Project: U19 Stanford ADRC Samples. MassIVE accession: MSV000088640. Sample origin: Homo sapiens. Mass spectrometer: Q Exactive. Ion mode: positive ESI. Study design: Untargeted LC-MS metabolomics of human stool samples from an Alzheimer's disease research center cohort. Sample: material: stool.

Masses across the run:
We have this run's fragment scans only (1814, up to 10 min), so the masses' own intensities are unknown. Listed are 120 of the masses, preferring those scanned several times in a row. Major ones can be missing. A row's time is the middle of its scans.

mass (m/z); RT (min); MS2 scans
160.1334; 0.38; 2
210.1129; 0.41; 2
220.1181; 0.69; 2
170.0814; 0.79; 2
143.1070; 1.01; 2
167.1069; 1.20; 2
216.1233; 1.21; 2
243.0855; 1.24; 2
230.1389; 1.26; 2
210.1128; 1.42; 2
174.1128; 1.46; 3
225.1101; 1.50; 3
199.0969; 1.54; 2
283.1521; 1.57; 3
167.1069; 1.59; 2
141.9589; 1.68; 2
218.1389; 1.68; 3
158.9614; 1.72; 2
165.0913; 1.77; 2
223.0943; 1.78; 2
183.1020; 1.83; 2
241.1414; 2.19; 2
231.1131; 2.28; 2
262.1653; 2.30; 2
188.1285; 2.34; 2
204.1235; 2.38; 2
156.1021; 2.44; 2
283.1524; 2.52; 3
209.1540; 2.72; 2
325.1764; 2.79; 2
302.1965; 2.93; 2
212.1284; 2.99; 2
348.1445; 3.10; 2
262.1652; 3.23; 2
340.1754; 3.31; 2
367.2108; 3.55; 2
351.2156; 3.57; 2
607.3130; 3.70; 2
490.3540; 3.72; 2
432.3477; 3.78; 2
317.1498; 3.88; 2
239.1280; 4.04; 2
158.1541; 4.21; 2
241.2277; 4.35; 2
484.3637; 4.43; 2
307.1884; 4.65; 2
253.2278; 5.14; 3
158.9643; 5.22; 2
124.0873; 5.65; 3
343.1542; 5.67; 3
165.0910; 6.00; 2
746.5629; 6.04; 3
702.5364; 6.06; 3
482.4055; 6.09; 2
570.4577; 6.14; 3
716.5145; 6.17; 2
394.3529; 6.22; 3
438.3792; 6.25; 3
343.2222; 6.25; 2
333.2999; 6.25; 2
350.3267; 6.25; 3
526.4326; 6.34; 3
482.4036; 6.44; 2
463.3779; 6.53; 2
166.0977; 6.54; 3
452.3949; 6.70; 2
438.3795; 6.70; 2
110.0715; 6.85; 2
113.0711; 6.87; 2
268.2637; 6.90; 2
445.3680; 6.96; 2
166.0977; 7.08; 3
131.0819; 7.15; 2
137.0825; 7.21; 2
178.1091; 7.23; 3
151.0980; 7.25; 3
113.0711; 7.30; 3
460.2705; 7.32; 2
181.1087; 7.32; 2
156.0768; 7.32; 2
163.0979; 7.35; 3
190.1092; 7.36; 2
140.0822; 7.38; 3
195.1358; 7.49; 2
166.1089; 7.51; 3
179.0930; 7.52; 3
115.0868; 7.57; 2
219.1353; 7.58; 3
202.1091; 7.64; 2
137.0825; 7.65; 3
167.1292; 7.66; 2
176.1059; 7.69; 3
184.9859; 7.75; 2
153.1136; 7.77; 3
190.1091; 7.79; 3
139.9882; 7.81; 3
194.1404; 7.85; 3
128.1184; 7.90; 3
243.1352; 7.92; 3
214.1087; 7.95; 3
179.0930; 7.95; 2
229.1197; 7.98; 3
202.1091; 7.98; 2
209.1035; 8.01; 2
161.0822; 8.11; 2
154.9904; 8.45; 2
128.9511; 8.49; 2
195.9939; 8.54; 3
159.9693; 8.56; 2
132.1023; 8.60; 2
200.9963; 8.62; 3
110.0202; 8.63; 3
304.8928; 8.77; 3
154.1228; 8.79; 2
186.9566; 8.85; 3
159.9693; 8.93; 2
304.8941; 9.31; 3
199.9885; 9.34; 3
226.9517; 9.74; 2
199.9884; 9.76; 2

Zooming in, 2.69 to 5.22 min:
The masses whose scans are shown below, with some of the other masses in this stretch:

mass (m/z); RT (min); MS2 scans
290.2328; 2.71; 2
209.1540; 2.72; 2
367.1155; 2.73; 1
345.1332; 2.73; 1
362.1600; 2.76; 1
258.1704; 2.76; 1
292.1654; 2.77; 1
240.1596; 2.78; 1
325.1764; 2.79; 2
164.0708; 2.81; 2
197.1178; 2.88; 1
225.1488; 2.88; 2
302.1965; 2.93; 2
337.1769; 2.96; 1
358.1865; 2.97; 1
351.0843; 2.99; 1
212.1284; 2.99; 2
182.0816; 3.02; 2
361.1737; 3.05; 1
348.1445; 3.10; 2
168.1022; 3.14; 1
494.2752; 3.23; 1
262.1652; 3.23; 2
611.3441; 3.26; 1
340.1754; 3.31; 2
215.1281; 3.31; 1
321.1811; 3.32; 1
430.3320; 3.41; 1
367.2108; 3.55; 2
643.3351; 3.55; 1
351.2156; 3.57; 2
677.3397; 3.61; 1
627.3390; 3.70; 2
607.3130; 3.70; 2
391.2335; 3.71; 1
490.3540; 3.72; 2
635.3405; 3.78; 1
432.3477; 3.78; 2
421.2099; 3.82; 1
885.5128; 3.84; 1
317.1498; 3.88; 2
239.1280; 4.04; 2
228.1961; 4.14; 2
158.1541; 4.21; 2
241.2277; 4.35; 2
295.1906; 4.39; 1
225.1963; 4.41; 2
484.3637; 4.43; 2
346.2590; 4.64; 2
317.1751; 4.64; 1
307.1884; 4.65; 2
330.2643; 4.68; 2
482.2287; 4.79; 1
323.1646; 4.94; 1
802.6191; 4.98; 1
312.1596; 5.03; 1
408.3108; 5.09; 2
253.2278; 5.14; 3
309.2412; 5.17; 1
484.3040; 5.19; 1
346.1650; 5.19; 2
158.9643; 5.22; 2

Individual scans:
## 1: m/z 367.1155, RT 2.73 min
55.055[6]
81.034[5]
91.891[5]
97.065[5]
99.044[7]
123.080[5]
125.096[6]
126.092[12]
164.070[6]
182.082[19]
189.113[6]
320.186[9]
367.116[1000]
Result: The ion is C19H20NaO6+. Another ion of the same compound would help confirm this.

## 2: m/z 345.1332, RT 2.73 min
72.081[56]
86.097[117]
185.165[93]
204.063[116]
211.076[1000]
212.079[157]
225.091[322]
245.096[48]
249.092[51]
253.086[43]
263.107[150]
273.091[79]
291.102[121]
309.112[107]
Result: Precursor loses 2 H2O to 309.112, 3 H2O to 291.102. Fragments with one fitting formula: 86.097 C5H12N+, 72.081 C4H10N+.

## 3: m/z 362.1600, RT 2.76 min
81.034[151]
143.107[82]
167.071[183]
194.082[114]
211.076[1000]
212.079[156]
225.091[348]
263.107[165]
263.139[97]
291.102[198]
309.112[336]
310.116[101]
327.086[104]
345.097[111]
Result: C19H24NO6+; most likely C19H20O6 as [M+NH4]+. No structure assigned.
Candidates for C19H20O6 [M+NH4]+, with the chance of each:
carpinontriol B, O=C1CCc2ccc(O)c(c2)-c2cc(ccc2O)CC(O)C(O)C1O 0.18
Carpinontriol A, O=C1CC(O)C(O)Cc2ccc(O)c(c2)-c2cc(ccc2O)CC1O 0.08
O=C1CC(O)Cc2ccc(O)c(c2)-c2cc(ccc2O)CC(O)C1O 0.08
other 0.66
Peak formulas, by exact mass:
309.112 = C19H17O4+ (2 H2O + NH3 lost)
291.102 = C19H15O3+
263.107 = C18H15O2+
225.091 = C15H13O2+
211.076 = C14H11O2+
194.082 = C10H12NO3+
167.071 = C9H11O3+
143.107 = C8H15O2+
81.034 = C5H5O+

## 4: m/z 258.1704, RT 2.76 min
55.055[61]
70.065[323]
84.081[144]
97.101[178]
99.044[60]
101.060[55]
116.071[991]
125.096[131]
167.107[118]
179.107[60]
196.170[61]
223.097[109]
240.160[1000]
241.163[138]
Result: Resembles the [M+H]+ spectrum of 3-hydroxynonanoyl proline (CCCCCCC(O)CC(=O)N1CCCC1C(=O)O, m/z 272.1856); the precursor differs by -CH2. (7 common, 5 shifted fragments) That gives C13H23NO4 ([M+H]+). The scaffold is a hypothesis.
Peak formulas, by exact mass:
240.160 = C13H22NO3+ (H2O lost)
125.096 = C8H13O+
116.071 = C5H10NO2+
97.101 = C7H13+
70.065 = C4H8N+
55.055 = C4H7+

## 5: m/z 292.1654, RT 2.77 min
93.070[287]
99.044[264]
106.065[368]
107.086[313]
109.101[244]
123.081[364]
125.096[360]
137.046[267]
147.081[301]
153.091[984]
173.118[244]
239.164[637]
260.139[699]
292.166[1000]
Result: Formula candidates: C15H22N3O3+, score 0.57. Assuming C15H22N3O3+: fragment formulas: 260.139 C14H18N3O2+, 173.118 C9H17O3+, 153.091 C9H13O2+, 147.081 C10H11O+, 125.096 C8H13O+, 123.081 C8H11O+, 109.101 C8H13+, 107.086 C8H11+, 106.065 C7H8N+, 99.044 C5H7O2+, 93.070 C7H9+. Precursor loses CH4O to 260.139.

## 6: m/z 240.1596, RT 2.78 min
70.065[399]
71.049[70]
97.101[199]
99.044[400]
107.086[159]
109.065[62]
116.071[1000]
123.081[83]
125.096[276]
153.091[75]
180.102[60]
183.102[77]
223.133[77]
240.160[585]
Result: Elutes with scan 4, and together they fit one molecule, C13H23NO4, as [M+H]+ there and [M+H-H2O]+ here. So this ion is probably C13H22NO3+.
Peak formulas, by exact mass:
240.160 = C13H22NO3+ precursor
223.133 = C13H19O3+ (NH3 lost)
183.102 = C10H15O3+ (C3H7N lost)
180.102 = C10H14NO2+ (C3H8O lost)
153.091 = C9H13O2+ (C4H9NO lost)
125.096 = C8H13O+
123.081 = C8H11O+
116.071 = C5H10NO2+
109.065 = C7H9O+
107.086 = C8H11+
99.044 = C5H7O2+
97.101 = C7H13+
71.049 = C4H7O+
70.065 = C4H8N+

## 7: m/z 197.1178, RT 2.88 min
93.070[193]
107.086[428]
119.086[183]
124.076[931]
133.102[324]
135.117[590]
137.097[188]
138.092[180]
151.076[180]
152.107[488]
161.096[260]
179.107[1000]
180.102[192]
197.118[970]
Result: The ion is C11H17O3+.
Candidates for C11H16O3 [M+H]+, with the chance of each:
Loliolide, CC1(C)CC(O)CC2(C)OC(=O)C=C12 0.19
other 0.81
Peak formulas, by exact mass:
197.118 = C11H17O3+ precursor
179.107 = C11H15O2+ (H2O lost)
161.096 = C11H13O+ (2 H2O lost)
151.076 = C9H11O2+ (C2H6O lost)
137.097 = C9H13O+ (C2H4O2 lost)
135.117 = C10H15+ (CH2O3 lost)
133.102 = C10H13+ (CH2O2 + H2O lost)
119.086 = C9H11+ (C2H6O3 lost)
107.086 = C8H11+ (C3H6O3 lost)
93.070 = C7H9+

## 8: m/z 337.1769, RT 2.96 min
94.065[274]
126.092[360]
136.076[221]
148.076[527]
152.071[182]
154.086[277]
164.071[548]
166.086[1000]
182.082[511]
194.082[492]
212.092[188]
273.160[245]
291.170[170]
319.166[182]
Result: C17H25N2O5+; most likely C17H24N2O5 as [M+H]+. No structure assigned.
Peak formulas, by exact mass:
319.166 = C17H23N2O4+ (H2O lost)
291.170 = C16H23N2O3+ (CH2O2 lost)
273.160 = C16H21N2O2+ (CH2O2 + H2O lost)
212.092 = C10H14NO4+
194.082 = C10H12NO3+
182.082 = C9H12NO3+
166.086 = C9H12NO2+
164.071 = C9H10NO2+
154.086 = C8H12NO2+
152.071 = C8H10NO2+
148.076 = C9H10NO+
136.076 = C8H10NO+
126.092 = C7H12NO+
94.065 = C6H8N+

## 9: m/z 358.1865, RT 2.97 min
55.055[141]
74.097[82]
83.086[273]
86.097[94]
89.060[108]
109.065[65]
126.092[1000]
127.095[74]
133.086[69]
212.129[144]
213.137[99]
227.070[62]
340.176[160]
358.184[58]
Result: Tentative composition C17H28NO7+. This scan alone may not settle the call.
Peak formulas, by exact mass:
358.184 = C17H28NO7+ precursor
340.176 = C17H26NO6+ (H2O lost)
227.070 = C14H11O3+
212.129 = C11H18NO3+
133.086 = C6H13O3+
126.092 = C7H12NO+
109.065 = C7H9O+
89.060 = C4H9O2+
86.097 = C5H12N+
83.086 = C6H11+
74.097 = C4H12N+
55.055 = C4H7+

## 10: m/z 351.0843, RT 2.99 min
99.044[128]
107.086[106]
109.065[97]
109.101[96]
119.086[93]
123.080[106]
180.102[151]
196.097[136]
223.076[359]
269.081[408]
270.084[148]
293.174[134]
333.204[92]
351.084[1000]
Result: Tentative composition C18H16NaO6+.
Peak formulas, by exact mass:
351.084 = C18H16NaO6+ precursor
269.081 = C16H13O4+ (C2H3NaO2 lost)
223.076 = C15H11O2+
123.080 = C8H11O+
119.086 = C9H11+
109.065 = C7H9O+
107.086 = C8H11+
99.044 = C5H7O2+

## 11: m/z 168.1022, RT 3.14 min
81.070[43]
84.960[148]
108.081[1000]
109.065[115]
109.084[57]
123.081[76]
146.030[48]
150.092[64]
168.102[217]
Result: C9H14NO2+; most likely C9H13NO2 as [M+H]+. No structure assigned.
Peak formulas, by exact mass:
168.102 = C9H14NO2+ precursor
150.092 = C9H12NO+ (H2O lost)
123.081 = C8H11O+ (CH3NO lost)
109.065 = C7H9O+ (C2H5NO lost)
108.081 = C7H10N+ (C2H4O2 lost)
81.070 = C6H9+ (C3H5NO2 lost)

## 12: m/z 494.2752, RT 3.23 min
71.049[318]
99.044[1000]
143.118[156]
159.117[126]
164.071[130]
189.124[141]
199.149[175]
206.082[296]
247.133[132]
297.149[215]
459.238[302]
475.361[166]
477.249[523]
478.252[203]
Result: The ion is C26H40NO8+.
Peak formulas, by exact mass:
477.249 = C26H37O8+ (NH3 lost)
459.238 = C26H35O7+ (H2O + NH3 lost)
247.133 = C15H19O3+
206.082 = C11H12NO3+
199.149 = C15H19+
164.071 = C9H10NO2+
159.117 = C12H15+
99.044 = C5H7O2+
71.049 = C4H7O+

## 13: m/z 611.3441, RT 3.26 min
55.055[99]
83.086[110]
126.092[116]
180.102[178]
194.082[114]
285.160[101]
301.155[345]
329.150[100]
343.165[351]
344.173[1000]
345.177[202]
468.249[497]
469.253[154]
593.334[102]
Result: C33H47N4O7+; most likely C33H46N4O7 as [M+H]+. No structure assigned. Class: Tetrapyrroles and derivatives.
Peak formulas, by exact mass:
593.334 = C33H45N4O6+ (H2O lost)
468.249 = C26H34N3O5+
344.173 = C19H24N2O4+•
343.165 = C19H23N2O4+
329.150 = C18H21N2O4+
301.155 = C17H21N2O3+
285.160 = C17H21N2O2+
194.082 = C10H12NO3+
180.102 = C10H14NO2+
126.092 = C7H12NO+
83.086 = C6H11+
55.055 = C4H7+

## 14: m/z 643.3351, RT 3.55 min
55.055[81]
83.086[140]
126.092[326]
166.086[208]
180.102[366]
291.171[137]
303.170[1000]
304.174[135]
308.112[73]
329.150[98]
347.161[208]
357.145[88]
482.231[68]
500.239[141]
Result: C33H47N4O9+; most likely C33H46N4O9 as [M+H]+. No structure assigned.
Peak formulas, by exact mass:
500.239 = C26H34N3O7+
357.145 = C19H21N2O5+
347.161 = C18H23N2O5+
329.150 = C18H21N2O4+
308.112 = C15H18NO6+
303.170 = C17H23N2O3+
291.171 = C16H23N2O3+
180.102 = C10H14NO2+
166.086 = C9H12NO2+
126.092 = C7H12NO+
83.086 = C6H11+
55.055 = C4H7+

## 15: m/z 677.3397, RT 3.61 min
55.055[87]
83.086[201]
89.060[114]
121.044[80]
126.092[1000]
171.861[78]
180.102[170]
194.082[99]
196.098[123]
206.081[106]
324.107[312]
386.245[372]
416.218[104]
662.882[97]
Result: Fragments with one fitting formula: 126.092 C7H12NO+, 89.060 C4H9O2+, 83.086 C6H11+, 55.055 C4H7+.

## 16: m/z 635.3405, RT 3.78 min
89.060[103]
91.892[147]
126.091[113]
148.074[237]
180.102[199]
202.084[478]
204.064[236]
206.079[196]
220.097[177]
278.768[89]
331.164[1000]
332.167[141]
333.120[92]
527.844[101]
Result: Fragments with one fitting formula: 89.060 C4H9O2+.

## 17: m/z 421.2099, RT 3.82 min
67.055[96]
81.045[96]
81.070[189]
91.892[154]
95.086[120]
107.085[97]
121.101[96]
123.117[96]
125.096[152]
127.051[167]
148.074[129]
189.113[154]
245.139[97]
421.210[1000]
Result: C23H30N2NaO4+; most likely C23H30N2O4 as [M+Na]+. No structure assigned. Another ion of the same compound would help confirm this.
Peak formulas, by exact mass:
421.210 = C23H30N2NaO4+ precursor
245.139 = C13H20NNaO2+•
189.113 = C9H17O4+
148.074 = C7H11NNaO+
127.051 = C5H7N2O2+
125.096 = C8H13O+
123.117 = C9H15+
121.101 = C9H13+
107.085 = C8H11+
95.086 = C7H11+
81.070 = C6H9+
81.045 = C4H5N2+
67.055 = C5H7+

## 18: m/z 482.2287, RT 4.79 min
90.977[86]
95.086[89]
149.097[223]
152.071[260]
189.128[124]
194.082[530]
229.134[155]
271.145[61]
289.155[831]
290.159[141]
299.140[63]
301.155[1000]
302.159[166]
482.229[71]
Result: C26H32N3O6+; most likely C26H31N3O6 as [M+H]+. No structure assigned.
Peak formulas, by exact mass:
482.229 = C26H32N3O6+ precursor
301.155 = C17H21N2O3+
299.140 = C17H19N2O3+
289.155 = C16H21N2O3+
271.145 = C16H19N2O2+
229.134 = C14H17N2O+
194.082 = C10H12NO3+
189.128 = C13H17O+
152.071 = C8H10NO2+
149.097 = C10H13O+
95.086 = C7H11+

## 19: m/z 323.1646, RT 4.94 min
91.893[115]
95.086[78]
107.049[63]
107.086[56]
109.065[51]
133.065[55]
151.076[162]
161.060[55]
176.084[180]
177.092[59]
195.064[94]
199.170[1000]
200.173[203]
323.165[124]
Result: Fragments with one fitting formula: 109.065 C7H9O+, 107.086 C8H11+, 107.049 C7H7O+, 95.086 C7H11+.

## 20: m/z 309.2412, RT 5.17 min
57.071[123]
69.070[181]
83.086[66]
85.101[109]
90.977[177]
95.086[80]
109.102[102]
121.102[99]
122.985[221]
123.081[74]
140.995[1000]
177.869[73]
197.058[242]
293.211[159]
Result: Tentative composition C19H33O3+. This scan alone may not settle the call. Much of the strong signal is not assigned to this ion.

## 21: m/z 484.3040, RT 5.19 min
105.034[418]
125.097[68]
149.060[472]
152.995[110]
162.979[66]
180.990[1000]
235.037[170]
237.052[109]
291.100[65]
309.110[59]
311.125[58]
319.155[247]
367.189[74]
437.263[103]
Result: Tentative composition C27H43NNaO5+.
Candidates for C27H43NO5 [M+Na]+, with the chance of each:
CCCCCC1CCC(C)CCCCC(=O)N(C)C(Cc2ccc(OCCO)cc2)C(=O)O1 0.38
other 0.62
Peak formulas, by exact mass:
367.189 = C21H28NaO4+
319.155 = C18H23O5+
311.125 = C17H20NaO4+
149.060 = C9H9O2+
125.097 = C8H13O+
105.034 = C7H5O+

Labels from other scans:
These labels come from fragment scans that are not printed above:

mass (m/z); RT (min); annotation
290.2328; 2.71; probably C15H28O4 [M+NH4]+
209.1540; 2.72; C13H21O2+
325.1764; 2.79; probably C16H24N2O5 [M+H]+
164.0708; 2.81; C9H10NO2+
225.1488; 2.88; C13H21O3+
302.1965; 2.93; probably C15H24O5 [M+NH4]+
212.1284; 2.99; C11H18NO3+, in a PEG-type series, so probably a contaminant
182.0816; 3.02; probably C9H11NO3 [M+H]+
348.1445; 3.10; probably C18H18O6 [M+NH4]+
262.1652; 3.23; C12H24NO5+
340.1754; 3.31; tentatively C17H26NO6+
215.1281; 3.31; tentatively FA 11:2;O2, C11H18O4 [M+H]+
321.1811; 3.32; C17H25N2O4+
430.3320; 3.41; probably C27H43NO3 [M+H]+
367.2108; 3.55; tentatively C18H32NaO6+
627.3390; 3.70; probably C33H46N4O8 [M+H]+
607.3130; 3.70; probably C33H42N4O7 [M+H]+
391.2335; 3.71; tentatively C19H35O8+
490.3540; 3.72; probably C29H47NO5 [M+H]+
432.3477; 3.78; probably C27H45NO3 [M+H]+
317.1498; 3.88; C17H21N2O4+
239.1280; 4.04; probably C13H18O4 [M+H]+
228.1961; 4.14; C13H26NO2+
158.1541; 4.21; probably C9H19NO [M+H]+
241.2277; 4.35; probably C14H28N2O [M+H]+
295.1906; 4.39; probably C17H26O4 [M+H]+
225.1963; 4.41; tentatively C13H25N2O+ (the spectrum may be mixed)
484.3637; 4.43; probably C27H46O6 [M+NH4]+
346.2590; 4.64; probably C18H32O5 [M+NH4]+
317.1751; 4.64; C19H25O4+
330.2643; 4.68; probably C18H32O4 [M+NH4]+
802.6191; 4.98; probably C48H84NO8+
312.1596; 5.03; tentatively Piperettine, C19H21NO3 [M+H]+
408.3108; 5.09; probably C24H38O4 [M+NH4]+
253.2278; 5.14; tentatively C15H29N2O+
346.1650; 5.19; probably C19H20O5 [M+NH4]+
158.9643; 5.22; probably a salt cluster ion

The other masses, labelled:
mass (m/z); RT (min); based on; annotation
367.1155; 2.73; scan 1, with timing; probably [M+Na]+ of the molecule that gives 362.1600 (C19H20O6)
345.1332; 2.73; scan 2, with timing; probably [M+H]+ of the molecule that gives 362.1600 (C19H20O6)
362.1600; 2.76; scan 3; probably C19H20O6 [M+NH4]+
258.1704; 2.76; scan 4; probably C13H23NO4 [M+H]+
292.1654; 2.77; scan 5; no label
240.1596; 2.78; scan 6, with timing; probably [M+H-H2O]+ of the molecule that gives 258.1704 (C13H23NO4)
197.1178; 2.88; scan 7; C11H17O3+
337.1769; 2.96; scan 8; probably C17H24N2O5 [M+H]+
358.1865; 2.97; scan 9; tentatively C17H28NO7+
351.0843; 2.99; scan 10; tentatively C18H16NaO6+
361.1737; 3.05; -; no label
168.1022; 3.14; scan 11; probably C9H13NO2 [M+H]+, in a PEG-type series, so probably a contaminant
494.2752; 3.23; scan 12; C26H40NO8+
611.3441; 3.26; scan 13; probably C33H46N4O7 [M+H]+
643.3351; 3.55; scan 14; probably C33H46N4O9 [M+H]+
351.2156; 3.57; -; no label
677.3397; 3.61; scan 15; no label
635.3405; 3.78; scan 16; no label
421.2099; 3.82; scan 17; probably C23H30N2O4 [M+Na]+
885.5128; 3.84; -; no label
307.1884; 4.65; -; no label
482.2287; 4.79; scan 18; probably C26H31N3O6 [M+H]+
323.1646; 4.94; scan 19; no label
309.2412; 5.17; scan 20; tentatively C19H33O3+ (the spectrum may be mixed)
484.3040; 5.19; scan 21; tentatively C27H43NNaO5+

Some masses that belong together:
- At 2.76 min, 3 masses probably come from one molecule, C19H20O6: 362.1600 [M+NH4]+, 345.1332 [M+H]+ and 367.1155 [M+Na]+.
- At 2.76 min, 2 masses probably come from one molecule, C13H23NO4: 258.1704 [M+H]+ and 240.1596 [M+H-H2O]+.